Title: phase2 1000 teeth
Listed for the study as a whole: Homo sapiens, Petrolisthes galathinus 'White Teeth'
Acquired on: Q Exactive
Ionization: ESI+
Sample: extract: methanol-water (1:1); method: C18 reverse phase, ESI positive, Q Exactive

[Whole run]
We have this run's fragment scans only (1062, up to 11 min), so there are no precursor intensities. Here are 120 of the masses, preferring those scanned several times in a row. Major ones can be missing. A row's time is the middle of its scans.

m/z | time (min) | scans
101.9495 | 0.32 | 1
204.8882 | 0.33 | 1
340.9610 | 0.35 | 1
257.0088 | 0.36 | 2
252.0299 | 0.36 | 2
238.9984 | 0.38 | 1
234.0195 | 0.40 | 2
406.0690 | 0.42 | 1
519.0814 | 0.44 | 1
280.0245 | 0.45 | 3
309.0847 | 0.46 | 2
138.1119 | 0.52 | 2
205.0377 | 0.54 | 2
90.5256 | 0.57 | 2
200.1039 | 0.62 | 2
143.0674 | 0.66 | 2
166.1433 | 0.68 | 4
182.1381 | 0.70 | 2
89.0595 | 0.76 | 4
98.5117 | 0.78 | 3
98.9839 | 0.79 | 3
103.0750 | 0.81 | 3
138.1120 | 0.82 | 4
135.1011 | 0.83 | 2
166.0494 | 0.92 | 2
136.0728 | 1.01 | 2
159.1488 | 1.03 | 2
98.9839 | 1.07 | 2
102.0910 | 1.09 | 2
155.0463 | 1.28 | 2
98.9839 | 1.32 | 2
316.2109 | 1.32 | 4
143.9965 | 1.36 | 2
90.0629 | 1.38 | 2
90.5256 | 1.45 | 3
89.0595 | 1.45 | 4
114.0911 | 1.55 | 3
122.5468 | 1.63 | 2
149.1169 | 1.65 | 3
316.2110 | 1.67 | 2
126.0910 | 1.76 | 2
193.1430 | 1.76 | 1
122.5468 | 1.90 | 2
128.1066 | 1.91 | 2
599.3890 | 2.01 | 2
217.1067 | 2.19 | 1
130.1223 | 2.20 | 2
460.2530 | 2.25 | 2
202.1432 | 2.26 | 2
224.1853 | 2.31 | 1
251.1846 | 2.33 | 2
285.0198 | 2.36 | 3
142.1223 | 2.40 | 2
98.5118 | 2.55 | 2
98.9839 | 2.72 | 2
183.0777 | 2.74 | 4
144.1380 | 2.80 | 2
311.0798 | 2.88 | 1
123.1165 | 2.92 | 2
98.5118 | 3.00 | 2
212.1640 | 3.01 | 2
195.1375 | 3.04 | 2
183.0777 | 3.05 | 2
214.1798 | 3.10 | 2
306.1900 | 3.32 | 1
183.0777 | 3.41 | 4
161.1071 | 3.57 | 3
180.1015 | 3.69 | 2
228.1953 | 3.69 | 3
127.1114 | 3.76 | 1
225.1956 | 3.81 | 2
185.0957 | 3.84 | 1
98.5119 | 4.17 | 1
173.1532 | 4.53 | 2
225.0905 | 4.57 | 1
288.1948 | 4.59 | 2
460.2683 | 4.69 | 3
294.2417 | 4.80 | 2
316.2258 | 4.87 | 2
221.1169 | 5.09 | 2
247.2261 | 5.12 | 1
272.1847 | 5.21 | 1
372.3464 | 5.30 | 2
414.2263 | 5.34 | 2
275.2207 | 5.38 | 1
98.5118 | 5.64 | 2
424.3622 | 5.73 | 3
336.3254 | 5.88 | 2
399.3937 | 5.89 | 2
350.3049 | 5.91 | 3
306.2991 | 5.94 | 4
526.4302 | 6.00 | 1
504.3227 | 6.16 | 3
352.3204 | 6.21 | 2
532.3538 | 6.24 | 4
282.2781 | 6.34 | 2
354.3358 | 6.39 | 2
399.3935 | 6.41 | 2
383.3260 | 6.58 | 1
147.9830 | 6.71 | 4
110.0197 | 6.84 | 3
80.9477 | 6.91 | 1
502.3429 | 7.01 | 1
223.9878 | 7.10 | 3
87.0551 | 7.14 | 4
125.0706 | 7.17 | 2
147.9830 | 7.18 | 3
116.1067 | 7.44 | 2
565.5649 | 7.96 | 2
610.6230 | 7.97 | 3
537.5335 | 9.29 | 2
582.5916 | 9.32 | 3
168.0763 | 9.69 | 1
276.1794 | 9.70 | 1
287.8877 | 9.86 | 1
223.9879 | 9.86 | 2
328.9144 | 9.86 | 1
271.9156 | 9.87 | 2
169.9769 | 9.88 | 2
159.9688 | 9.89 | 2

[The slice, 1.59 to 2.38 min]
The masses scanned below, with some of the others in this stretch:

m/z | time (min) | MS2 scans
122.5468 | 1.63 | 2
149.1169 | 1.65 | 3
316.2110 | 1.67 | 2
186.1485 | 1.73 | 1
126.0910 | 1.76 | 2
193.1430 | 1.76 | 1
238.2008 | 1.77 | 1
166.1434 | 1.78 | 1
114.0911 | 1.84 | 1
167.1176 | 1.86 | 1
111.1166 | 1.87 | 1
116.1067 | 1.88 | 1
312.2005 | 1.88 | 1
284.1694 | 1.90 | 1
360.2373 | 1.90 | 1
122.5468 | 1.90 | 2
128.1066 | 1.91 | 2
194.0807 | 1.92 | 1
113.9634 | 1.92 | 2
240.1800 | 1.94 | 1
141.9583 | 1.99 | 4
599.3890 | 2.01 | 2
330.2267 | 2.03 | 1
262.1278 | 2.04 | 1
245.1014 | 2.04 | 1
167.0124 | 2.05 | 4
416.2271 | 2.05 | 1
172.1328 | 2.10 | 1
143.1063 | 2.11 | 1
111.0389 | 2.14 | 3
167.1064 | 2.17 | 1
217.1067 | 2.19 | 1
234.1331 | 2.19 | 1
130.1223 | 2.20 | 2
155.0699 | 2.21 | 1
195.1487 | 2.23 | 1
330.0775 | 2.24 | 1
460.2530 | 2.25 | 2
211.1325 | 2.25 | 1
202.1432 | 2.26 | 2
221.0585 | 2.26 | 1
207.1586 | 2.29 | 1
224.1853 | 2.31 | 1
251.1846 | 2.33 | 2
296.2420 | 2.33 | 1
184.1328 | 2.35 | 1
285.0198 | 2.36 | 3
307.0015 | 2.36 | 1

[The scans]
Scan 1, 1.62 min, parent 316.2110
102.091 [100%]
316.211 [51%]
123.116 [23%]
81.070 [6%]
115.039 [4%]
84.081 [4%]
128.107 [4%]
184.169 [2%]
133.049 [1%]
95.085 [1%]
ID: Likely formula C16H29NO5 ([M+H]+, ion C16H30NO5+). Likely class: Fatty Acyls.
Possible structures for C16H29NO5 [M+H]+ (probability): COC(=O)CCC(=O)OCCN1C(C)(C)CC(O)CC1(C)C: 0.11 | CC1(C)CC(OC(=O)CCCC(=O)O)CC(C)(C)N1CCO (in silico): 0.03 | COC(=O)CCC(=O)OC1CC(C)(C)N(CCO)C(C)(C)C1 (in silico): 0.03 | other: 0.83
Assigned peaks: 316.211 precursor | 123.116 C9H15+ | 115.039 C5H7O3+ | 102.091 C5H12NO+ | 84.081 C5H10N+ | 81.070 C6H9+

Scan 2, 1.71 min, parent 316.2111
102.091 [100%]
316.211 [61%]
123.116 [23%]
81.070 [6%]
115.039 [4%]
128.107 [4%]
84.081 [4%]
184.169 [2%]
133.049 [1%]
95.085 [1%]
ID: Likely formula C16H29NO5 ([M+H]+, ion C16H30NO5+).
Possible structures for C16H29NO5 [M+H]+ (probability): COC(=O)CCC(=O)OCCN1C(C)(C)CC(O)CC1(C)C: 0.11 | CC1(C)CC(OC(=O)CCCC(=O)O)CC(C)(C)N1CCO (in silico): 0.03 | COC(=O)CCC(=O)OC1CC(C)(C)N(CCO)C(C)(C)C1 (in silico): 0.03 | other: 0.83
Assigned peaks: 316.211 precursor | 128.107 C7H14NO+ | 123.116 C9H15+ | 115.039 C5H7O3+ | 102.091 C5H12NO+ | 81.070 C6H9+

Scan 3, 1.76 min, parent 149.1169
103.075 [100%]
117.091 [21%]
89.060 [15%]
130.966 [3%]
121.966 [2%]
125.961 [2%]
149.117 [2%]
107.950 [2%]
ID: Likely formula C7H16O3 ([M+H]+, ion C7H17O3+).
Possible structures for C7H16O3 [M+H]+ (probability): 1-ethoxy-2-(2-methoxyethoxy)ethane, CCOCCOCCOC: 0.33 | Triethyl orthoformate, CCOC(OCC)OCC: 0.06 | other: 0.61
Assigned peaks: 149.117 precursor | 117.091 C6H13O2+ (loss of CH4O) | 103.075 C5H11O2+ (loss of C2H6O) | 89.060 C4H9O2+ (loss of C3H8O)

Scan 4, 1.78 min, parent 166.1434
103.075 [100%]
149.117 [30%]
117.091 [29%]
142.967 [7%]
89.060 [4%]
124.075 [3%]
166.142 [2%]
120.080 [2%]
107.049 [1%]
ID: Likely formula C7H16O3 ([M+NH4]+, ion C7H20NO3+).
Possible structures for C7H16O3 [M+NH4]+ (probability): 1-ethoxy-2-(2-methoxyethoxy)ethane, CCOCCOCCOC: 0.07 | 1-ethoxy-2,3-dimethoxypropane, CCOCC(COC)OC: 0.03 | other: 0.90
Assigned peaks: 166.142 precursor | 149.117 C7H17O3+ (loss of NH3) | 117.091 C6H13O2+ | 103.075 C5H11O2+

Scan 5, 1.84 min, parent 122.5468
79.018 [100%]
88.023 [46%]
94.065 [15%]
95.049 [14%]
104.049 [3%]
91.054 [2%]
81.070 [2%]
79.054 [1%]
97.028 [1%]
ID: Unknown.

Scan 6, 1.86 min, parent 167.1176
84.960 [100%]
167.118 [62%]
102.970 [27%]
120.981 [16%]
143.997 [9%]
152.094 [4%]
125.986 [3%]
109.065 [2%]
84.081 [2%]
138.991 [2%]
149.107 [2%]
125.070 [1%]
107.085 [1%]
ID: Composition C9H15N2O+; not identified further. A better scan would help confirm this. Much of the strong signal is not assigned to this ion.

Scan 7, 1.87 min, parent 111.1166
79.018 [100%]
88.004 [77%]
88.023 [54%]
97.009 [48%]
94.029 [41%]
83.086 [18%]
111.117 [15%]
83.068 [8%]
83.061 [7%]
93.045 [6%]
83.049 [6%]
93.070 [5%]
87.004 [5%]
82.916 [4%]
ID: Composition C8H15+; not identified further. A better scan would help confirm this. Much of the strong signal is not assigned to this ion.

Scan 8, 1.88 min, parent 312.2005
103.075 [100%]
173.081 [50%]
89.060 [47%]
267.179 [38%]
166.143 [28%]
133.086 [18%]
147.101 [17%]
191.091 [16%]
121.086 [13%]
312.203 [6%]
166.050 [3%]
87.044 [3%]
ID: Tentative composition C13H30NO7+. This spectrum alone may not be enough to confirm it.
Possible structures for C13H26O7 [M+NH4]+ (probability): CC(=O)COCCOCCOCCOCCOCCO: 0.12 | other: 0.88
Assigned peaks: 312.203 precursor | 267.179 C12H27O6+ (loss of CH3NO) | 147.101 C7H15O3+ | 133.086 C6H13O3+ | 121.086 C5H13O3+ | 103.075 C5H11O2+ | 89.060 C4H9O2+

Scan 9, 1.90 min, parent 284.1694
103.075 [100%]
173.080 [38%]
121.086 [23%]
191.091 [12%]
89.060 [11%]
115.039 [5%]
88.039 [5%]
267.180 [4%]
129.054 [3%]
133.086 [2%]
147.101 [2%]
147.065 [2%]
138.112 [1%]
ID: Composition C11H26NO7+; not identified further.
Assigned peaks: 191.091 C8H15O5+ | 173.080 C8H13O4+ | 121.086 C5H13O3+ | 115.039 C5H7O3+ | 103.075 C5H11O2+ | 89.060 C4H9O2+

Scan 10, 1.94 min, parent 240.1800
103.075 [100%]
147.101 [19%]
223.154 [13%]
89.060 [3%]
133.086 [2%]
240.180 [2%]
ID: Best structure, with high confidence: Tetraglyme, COCCOCCOCCOCCOC (C10H22O5, [M+NH4]+). Likely class: Organooxygen compounds.
Possible structures for C10H22O5 [M+NH4]+ (probability): Tetraglyme, COCCOCCOCCOCCOC: 0.97 | other: 0.03
Assigned peaks: 240.180 precursor | 223.154 C10H23O5+ (loss of NH3) | 147.101 C7H15O3+ | 103.075 C5H11O2+

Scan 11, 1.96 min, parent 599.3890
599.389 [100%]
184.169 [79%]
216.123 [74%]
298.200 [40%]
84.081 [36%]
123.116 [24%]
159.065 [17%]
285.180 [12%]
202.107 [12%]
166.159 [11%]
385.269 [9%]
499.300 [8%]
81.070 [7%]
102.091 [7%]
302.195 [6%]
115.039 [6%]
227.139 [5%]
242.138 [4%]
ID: Tentative composition C31H55N2O9+.
Assigned peaks: 599.389 precursor | 499.300 C25H43N2O8+ | 385.269 C20H37N2O5+ | 302.195 C15H28NO5+ | 298.200 C16H28NO4+ | 285.180 C14H25N2O4+ | 242.138 C12H20NO4+ | 227.139 C11H19N2O3+ | 216.123 C10H18NO4+ | 202.107 C9H16NO4+ | 184.169 C11H22NO+ | 166.159 C11H20N+ | 159.065 C7H11O4+ | 123.116 C9H15+ | 115.039 C5H7O3+ | 102.091 C5H12NO+ | 84.081 C5H10N+ | 81.070 C6H9+

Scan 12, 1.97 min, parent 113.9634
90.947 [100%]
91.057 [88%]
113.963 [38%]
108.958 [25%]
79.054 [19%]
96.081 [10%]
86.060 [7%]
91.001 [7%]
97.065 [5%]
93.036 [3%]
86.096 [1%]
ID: Unknown.

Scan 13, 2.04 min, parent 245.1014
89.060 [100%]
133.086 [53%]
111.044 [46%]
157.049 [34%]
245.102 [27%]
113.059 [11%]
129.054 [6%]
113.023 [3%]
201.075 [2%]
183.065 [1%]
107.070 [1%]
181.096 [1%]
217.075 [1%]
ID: Tentative composition C11H17O6+.
Assigned peaks: 245.102 precursor | 157.049 C7H9O4+ (loss of C4H8O2) | 133.086 C6H13O3+ | 129.054 C6H9O3+ | 113.059 C6H9O2+ | 111.044 C6H7O2+ | 89.060 C4H9O2+

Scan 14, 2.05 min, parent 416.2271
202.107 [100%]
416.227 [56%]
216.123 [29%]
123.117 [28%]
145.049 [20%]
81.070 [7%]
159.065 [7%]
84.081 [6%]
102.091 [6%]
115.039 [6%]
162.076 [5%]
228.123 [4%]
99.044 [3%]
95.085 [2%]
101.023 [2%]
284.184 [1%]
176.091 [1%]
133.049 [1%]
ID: Likely formula C20H33NO8 ([M+H]+, ion C20H34NO8+).
Possible structures for C20H33NO8 [M+H]+ (probability): COC(=O)CCC(=O)OC1CC(C)(C)N(CCOC(=O)CCC(=O)O)C(C)(C)C1 (in silico): 0.21 | other: 0.79
Assigned peaks: 416.227 precursor | 216.123 C10H18NO4+ | 202.107 C9H16NO4+ | 162.076 C6H12NO4+ | 159.065 C7H11O4+ | 145.049 C6H9O4+ | 123.117 C9H15+ | 115.039 C5H7O3+ | 102.091 C5H12NO+ | 84.081 C5H10N+ | 81.070 C6H9+

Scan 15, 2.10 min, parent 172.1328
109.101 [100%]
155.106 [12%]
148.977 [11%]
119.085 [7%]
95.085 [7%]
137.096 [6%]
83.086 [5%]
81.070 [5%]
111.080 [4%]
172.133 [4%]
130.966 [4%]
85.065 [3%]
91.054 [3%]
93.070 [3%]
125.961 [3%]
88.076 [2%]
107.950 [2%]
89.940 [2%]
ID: Likely formula C9H14O2 ([M+NH4]+, ion C9H18NO2+).
Assigned peaks: 172.133 precursor | 155.106 C9H15O2+ (loss of NH3) | 137.096 C9H13O+ (loss of H2O + NH3) | 119.085 C9H11+ (loss of 2 H2O + NH3) | 111.080 C7H11O+ (loss of C2H7NO) | 109.101 C8H13+ (loss of CH5NO2) | 95.085 C7H11+ (loss of C2H7NO2) | 83.086 C6H11+ (loss of C3H7NO2) | 81.070 C6H9+ (loss of C3H9NO2)

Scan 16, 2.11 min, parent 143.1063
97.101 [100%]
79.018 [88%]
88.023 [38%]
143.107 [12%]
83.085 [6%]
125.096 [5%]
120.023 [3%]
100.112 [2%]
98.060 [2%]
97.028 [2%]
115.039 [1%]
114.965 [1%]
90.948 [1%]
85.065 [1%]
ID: Likely formula C8H14O2 ([M+H]+, ion C8H15O2+). Much of the strong signal is not assigned to this ion.

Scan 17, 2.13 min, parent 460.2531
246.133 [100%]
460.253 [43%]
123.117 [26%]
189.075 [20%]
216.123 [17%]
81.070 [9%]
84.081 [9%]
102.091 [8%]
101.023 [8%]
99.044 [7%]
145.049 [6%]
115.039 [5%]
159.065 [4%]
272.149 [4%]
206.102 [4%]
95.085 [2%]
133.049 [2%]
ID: Likely formula C22H37NO9 ([M+H]+, ion C22H38NO9+).
Possible structures for C22H37NO9 [M+H]+ (probability): COC(=O)CCC(=O)OC1CC(C)(C)N(CCOC(=O)CCC(=O)OCCO)C(C)(C)C1 (in silico): 0.20 | other: 0.80
Assigned peaks: 460.253 precursor | 272.149 C13H22NO5+ | 246.133 C11H20NO5+ | 216.123 C10H18NO4+ | 189.075 C8H13O5+ | 159.065 C7H11O4+ | 145.049 C6H9O4+ | 123.117 C9H15+ | 115.039 C5H7O3+ | 102.091 C5H12NO+ | 101.023 C4H5O3+ | 99.044 C5H7O2+ | 84.081 C5H10N+ | 81.070 C6H9+

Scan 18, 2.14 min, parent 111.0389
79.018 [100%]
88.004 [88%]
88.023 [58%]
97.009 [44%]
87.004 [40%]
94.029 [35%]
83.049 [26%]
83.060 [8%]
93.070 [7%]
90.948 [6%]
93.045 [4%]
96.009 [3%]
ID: No confident match or formula.

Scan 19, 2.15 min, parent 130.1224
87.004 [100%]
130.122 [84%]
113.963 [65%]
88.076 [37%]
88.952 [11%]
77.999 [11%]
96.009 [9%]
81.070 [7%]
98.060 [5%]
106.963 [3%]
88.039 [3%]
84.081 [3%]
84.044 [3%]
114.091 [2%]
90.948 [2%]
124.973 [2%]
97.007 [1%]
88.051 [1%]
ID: Likely formula C7H15NO ([M+H]+, ion C7H16NO+). Much of the strong signal is not assigned to this ion.

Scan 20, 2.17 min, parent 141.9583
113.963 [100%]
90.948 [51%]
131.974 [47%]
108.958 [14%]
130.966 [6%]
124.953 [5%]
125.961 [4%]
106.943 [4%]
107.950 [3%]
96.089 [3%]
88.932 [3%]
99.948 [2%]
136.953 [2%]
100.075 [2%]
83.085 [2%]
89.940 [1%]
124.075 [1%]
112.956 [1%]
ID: Reads as inorganic or metal-containing ion.

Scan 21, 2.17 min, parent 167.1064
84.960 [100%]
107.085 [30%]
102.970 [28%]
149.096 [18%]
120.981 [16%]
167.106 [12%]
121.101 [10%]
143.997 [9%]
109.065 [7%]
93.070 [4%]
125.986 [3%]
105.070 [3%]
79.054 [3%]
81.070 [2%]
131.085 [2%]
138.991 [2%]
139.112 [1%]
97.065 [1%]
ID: Composition C10H15O2+; not identified further. May be an in-source fragment. Much of the strong signal is not assigned to this ion.

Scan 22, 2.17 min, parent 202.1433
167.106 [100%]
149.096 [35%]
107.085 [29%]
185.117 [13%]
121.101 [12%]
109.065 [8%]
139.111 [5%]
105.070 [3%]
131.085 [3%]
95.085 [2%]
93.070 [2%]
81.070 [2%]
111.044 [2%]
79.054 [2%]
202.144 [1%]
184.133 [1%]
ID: Likely formula C10H16O3 ([M+NH4]+, ion C10H20NO3+).
Possible structures for C10H16O3 [M+NH4]+ (probability): CC(=O)CCCCC1CCC(=O)O1 (in silico): 0.17 | CC(=O)CCC1CC(=O)OC1(C)C: 0.03 | 6,6-dimethyl-5-(2-oxopropyl)oxan-2-one, CC(=O)CC1CCC(=O)OC1(C)C: 0.03 | other: 0.77
Assigned peaks: 202.144 precursor | 185.117 C10H17O3+ (loss of NH3) | 167.106 C10H15O2+ (loss of H2O + NH3) | 149.096 C10H13O+ (loss of 2 H2O + NH3) | 139.111 C9H15O+ (loss of CH5NO2) | 121.101 C9H13+ | 109.065 C7H9O+ | 107.085 C8H11+

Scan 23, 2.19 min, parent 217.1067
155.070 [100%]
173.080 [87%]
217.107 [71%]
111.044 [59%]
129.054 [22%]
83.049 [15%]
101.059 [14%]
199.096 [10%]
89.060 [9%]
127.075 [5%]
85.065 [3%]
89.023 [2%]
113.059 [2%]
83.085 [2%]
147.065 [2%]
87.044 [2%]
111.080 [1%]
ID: Composition C10H17O5+; not identified further.
Assigned peaks: 217.107 precursor | 199.096 C10H15O4+ (loss of H2O) | 173.080 C8H13O4+ (loss of C2H4O) | 155.070 C8H11O3+ (loss of C2H6O2) | 129.054 C6H9O3+ (loss of C4H8O2) | 127.075 C7H11O2+ (loss of C3H6O3) | 111.044 C6H7O2+ | 101.059 C5H9O2+ | 89.060 C4H9O2+ | 83.049 C5H7O+

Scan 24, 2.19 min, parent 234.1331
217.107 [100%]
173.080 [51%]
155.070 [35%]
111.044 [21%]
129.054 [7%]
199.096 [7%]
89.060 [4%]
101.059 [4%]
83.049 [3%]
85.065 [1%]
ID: Composition C10H20NO5+; not identified further.
Assigned peaks: 217.107 C10H17O5+ (loss of NH3) | 199.096 C10H15O4+ (loss of H2O + NH3) | 173.080 C8H13O4+ (loss of C2H7NO) | 155.070 C8H11O3+ | 129.054 C6H9O3+ | 111.044 C6H7O2+ | 89.060 C4H9O2+

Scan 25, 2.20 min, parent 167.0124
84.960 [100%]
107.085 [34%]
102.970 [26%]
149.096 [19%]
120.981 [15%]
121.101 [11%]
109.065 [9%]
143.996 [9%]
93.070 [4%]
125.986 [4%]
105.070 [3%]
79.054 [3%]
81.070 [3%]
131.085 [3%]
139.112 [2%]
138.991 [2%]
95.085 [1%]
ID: Reads as inorganic or metal-containing ion. A better scan would help confirm this.

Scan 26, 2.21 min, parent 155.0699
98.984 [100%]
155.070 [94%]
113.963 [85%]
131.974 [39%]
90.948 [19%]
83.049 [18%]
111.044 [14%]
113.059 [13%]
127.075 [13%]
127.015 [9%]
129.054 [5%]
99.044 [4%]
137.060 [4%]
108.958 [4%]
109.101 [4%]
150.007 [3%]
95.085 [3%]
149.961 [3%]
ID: Tentative composition C8H11O3+. May be an in-source fragment. Much of the strong signal is not assigned to this ion.

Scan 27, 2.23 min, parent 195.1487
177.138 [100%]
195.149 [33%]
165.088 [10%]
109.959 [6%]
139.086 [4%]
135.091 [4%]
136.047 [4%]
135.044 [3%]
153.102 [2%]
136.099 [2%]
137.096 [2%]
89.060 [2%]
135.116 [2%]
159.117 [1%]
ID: Tentative composition C11H19N2O+.
Assigned peaks: 195.149 precursor | 177.138 C11H17N2+ (loss of H2O) | 139.086 C7H11N2O+ (loss of C4H8)

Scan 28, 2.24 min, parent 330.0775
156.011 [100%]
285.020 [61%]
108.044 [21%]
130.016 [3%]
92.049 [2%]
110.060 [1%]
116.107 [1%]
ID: Candidate ion formulas, none certain: C9H20N3O6S2+ 0.44; C17H16NO4S+ 0.09. Neutral losses: C2H7N to 285.020. Low-mass fragments fit 108.044 C6H6NO+.

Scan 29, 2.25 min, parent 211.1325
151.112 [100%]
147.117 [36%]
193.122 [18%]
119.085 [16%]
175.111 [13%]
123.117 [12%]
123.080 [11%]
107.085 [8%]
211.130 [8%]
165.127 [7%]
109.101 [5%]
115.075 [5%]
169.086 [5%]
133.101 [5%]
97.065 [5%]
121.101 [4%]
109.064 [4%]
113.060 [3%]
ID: Likely formula C12H18O3 ([M+H]+, ion C12H19O3+).
Possible structures for C12H18O3 [M+H]+ (probability): Jasmonic acid, CCC=CCC1C(=O)CCC1CC(=O)O: 0.21 | CCCc1oc(CCC(=O)O)c(C)c1C (in silico): 0.09 | other: 0.70
Assigned peaks: 193.122 C12H17O2+ (loss of H2O) | 175.111 C12H15O+ (loss of 2 H2O) | 169.086 C9H13O3+ (loss of C3H6) | 165.127 C11H17O+ (loss of CH2O2) | 151.112 C10H15O+ (loss of C2H4O2) | 147.117 C11H15+ (loss of CH2O2 + H2O) | 133.101 C10H13+ (loss of C2H6O3) | 123.117 C9H15+ (loss of C3H4O3) | 123.080 C8H11O+ (loss of C4H8O2) | 121.101 C9H13+ (loss of C3H6O3) | 119.085 C9H11+ (loss of C3H8O3) | 115.075 C6H11O2+ (loss of C6H8O) | 109.101 C8H13+ | 107.085 C8H11+ | 97.065 C6H9O+

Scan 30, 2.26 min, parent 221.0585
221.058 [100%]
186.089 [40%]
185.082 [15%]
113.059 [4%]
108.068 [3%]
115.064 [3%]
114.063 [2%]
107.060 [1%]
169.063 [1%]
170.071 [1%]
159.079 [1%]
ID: Tentative composition C10H10ClN4+.
Possible structures for C10H9ClN4 [M+H]+ (probability): 4-N-(6-chloropyridazin-3-yl)benzene-1,4-diamine, Nc1ccc(Nc2ccc(Cl)nn2)cc1: 0.12 | Nc1ccc(Nc2nccc(Cl)n2)cc1 (in silico): 0.03 | other: 0.85
Assigned peaks: 221.058 precursor | 186.089 C10H10N4+• | 185.082 C10H9N4+ (loss of HCl)

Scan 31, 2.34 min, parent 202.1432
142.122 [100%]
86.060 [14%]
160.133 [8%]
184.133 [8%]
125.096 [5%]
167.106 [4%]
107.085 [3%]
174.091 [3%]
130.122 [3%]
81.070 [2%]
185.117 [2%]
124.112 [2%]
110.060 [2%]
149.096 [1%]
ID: Likely formula C10H19NO3 ([M+H]+, ion C10H20NO3+).
Assigned peaks: 184.133 C10H18NO2+ (loss of H2O) | 160.133 C8H18NO2+ (loss of C2H2O) | 142.122 C8H16NO+ (loss of C2H4O2) | 125.096 C8H13O+ (loss of C2H7NO2) | 86.060 C4H8NO+

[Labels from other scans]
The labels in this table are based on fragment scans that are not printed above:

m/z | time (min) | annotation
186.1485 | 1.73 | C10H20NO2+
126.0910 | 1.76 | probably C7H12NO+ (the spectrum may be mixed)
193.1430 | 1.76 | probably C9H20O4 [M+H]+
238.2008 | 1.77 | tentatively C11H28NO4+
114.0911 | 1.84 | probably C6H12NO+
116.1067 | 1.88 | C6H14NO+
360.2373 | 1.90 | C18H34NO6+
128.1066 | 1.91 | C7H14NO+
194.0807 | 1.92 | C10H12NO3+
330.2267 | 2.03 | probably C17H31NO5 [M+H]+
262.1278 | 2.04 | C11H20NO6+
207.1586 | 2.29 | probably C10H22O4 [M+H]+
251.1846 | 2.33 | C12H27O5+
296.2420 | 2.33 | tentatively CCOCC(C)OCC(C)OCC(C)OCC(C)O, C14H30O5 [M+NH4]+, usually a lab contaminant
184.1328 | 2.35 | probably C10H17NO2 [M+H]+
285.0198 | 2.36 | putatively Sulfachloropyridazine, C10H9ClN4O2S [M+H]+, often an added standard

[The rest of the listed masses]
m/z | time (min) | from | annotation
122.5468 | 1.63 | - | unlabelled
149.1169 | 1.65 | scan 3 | probably C7H16O3 [M+H]+
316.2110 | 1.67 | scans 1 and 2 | probably C16H29NO5 [M+H]+
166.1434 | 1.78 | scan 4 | probably C7H16O3 [M+NH4]+
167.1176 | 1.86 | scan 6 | probably C9H15N2O+ (the spectrum may be mixed)
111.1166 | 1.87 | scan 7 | probably C8H15+ (the spectrum may be mixed)
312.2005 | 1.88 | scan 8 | tentatively C13H30NO7+
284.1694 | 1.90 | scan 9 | C11H26NO7+
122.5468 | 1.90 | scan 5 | unlabelled
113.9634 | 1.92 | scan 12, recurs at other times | unlabelled (perhaps background, or a peak's tail)
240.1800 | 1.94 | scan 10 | Tetraglyme, C10H22O5 [M+NH4]+, usually a lab contaminant
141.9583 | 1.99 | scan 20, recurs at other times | probably an inorganic or metal-containing ion (perhaps background, or a peak's tail)
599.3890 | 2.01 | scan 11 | tentatively C31H55N2O9+
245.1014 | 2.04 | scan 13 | tentatively C11H17O6+
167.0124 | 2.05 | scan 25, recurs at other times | probably an inorganic or metal-containing ion (perhaps background, or a peak's tail)
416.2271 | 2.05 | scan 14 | probably C20H33NO8 [M+H]+
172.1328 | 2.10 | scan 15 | probably C9H14O2 [M+NH4]+
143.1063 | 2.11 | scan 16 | probably C8H14O2 [M+H]+ (the spectrum may be mixed)
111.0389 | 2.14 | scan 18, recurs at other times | unlabelled (perhaps background, or a peak's tail)
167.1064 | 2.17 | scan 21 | probably C10H15O2+ (the spectrum may be mixed)
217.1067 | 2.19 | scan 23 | C10H17O5+
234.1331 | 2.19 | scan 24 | C10H20NO5+
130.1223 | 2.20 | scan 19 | probably C7H15NO [M+H]+ (the spectrum may be mixed)
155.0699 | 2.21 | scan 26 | tentatively C8H11O3+ (the spectrum may be mixed)
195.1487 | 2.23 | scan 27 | tentatively C11H19N2O+
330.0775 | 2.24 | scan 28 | unlabelled
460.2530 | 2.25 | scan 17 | probably C22H37NO9 [M+H]+
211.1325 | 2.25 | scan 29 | probably C12H18O3 [M+H]+
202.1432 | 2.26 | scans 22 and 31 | probably C10H16O3 [M+NH4]+
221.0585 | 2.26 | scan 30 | tentatively C10H10ClN4+
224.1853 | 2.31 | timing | probably [M+NH4]+ of the molecule that gives 207.1586 (C10H22O4)
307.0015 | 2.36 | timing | probably [M+Na]+ of the molecule that gives 285.0198 (putatively Sulfachloropyridazine), often an added standard

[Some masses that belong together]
- At 2.29 min, 2 masses probably come from one molecule, C10H22O4: 207.1586 [M+H]+ and 224.1853 [M+NH4]+.
- At 2.36 min, 2 masses probably come from one molecule, putatively Sulfachloropyridazine (C10H9ClN4O2S), often an added standard: 285.0198 [M+H]+ and 307.0015 [M+Na]+.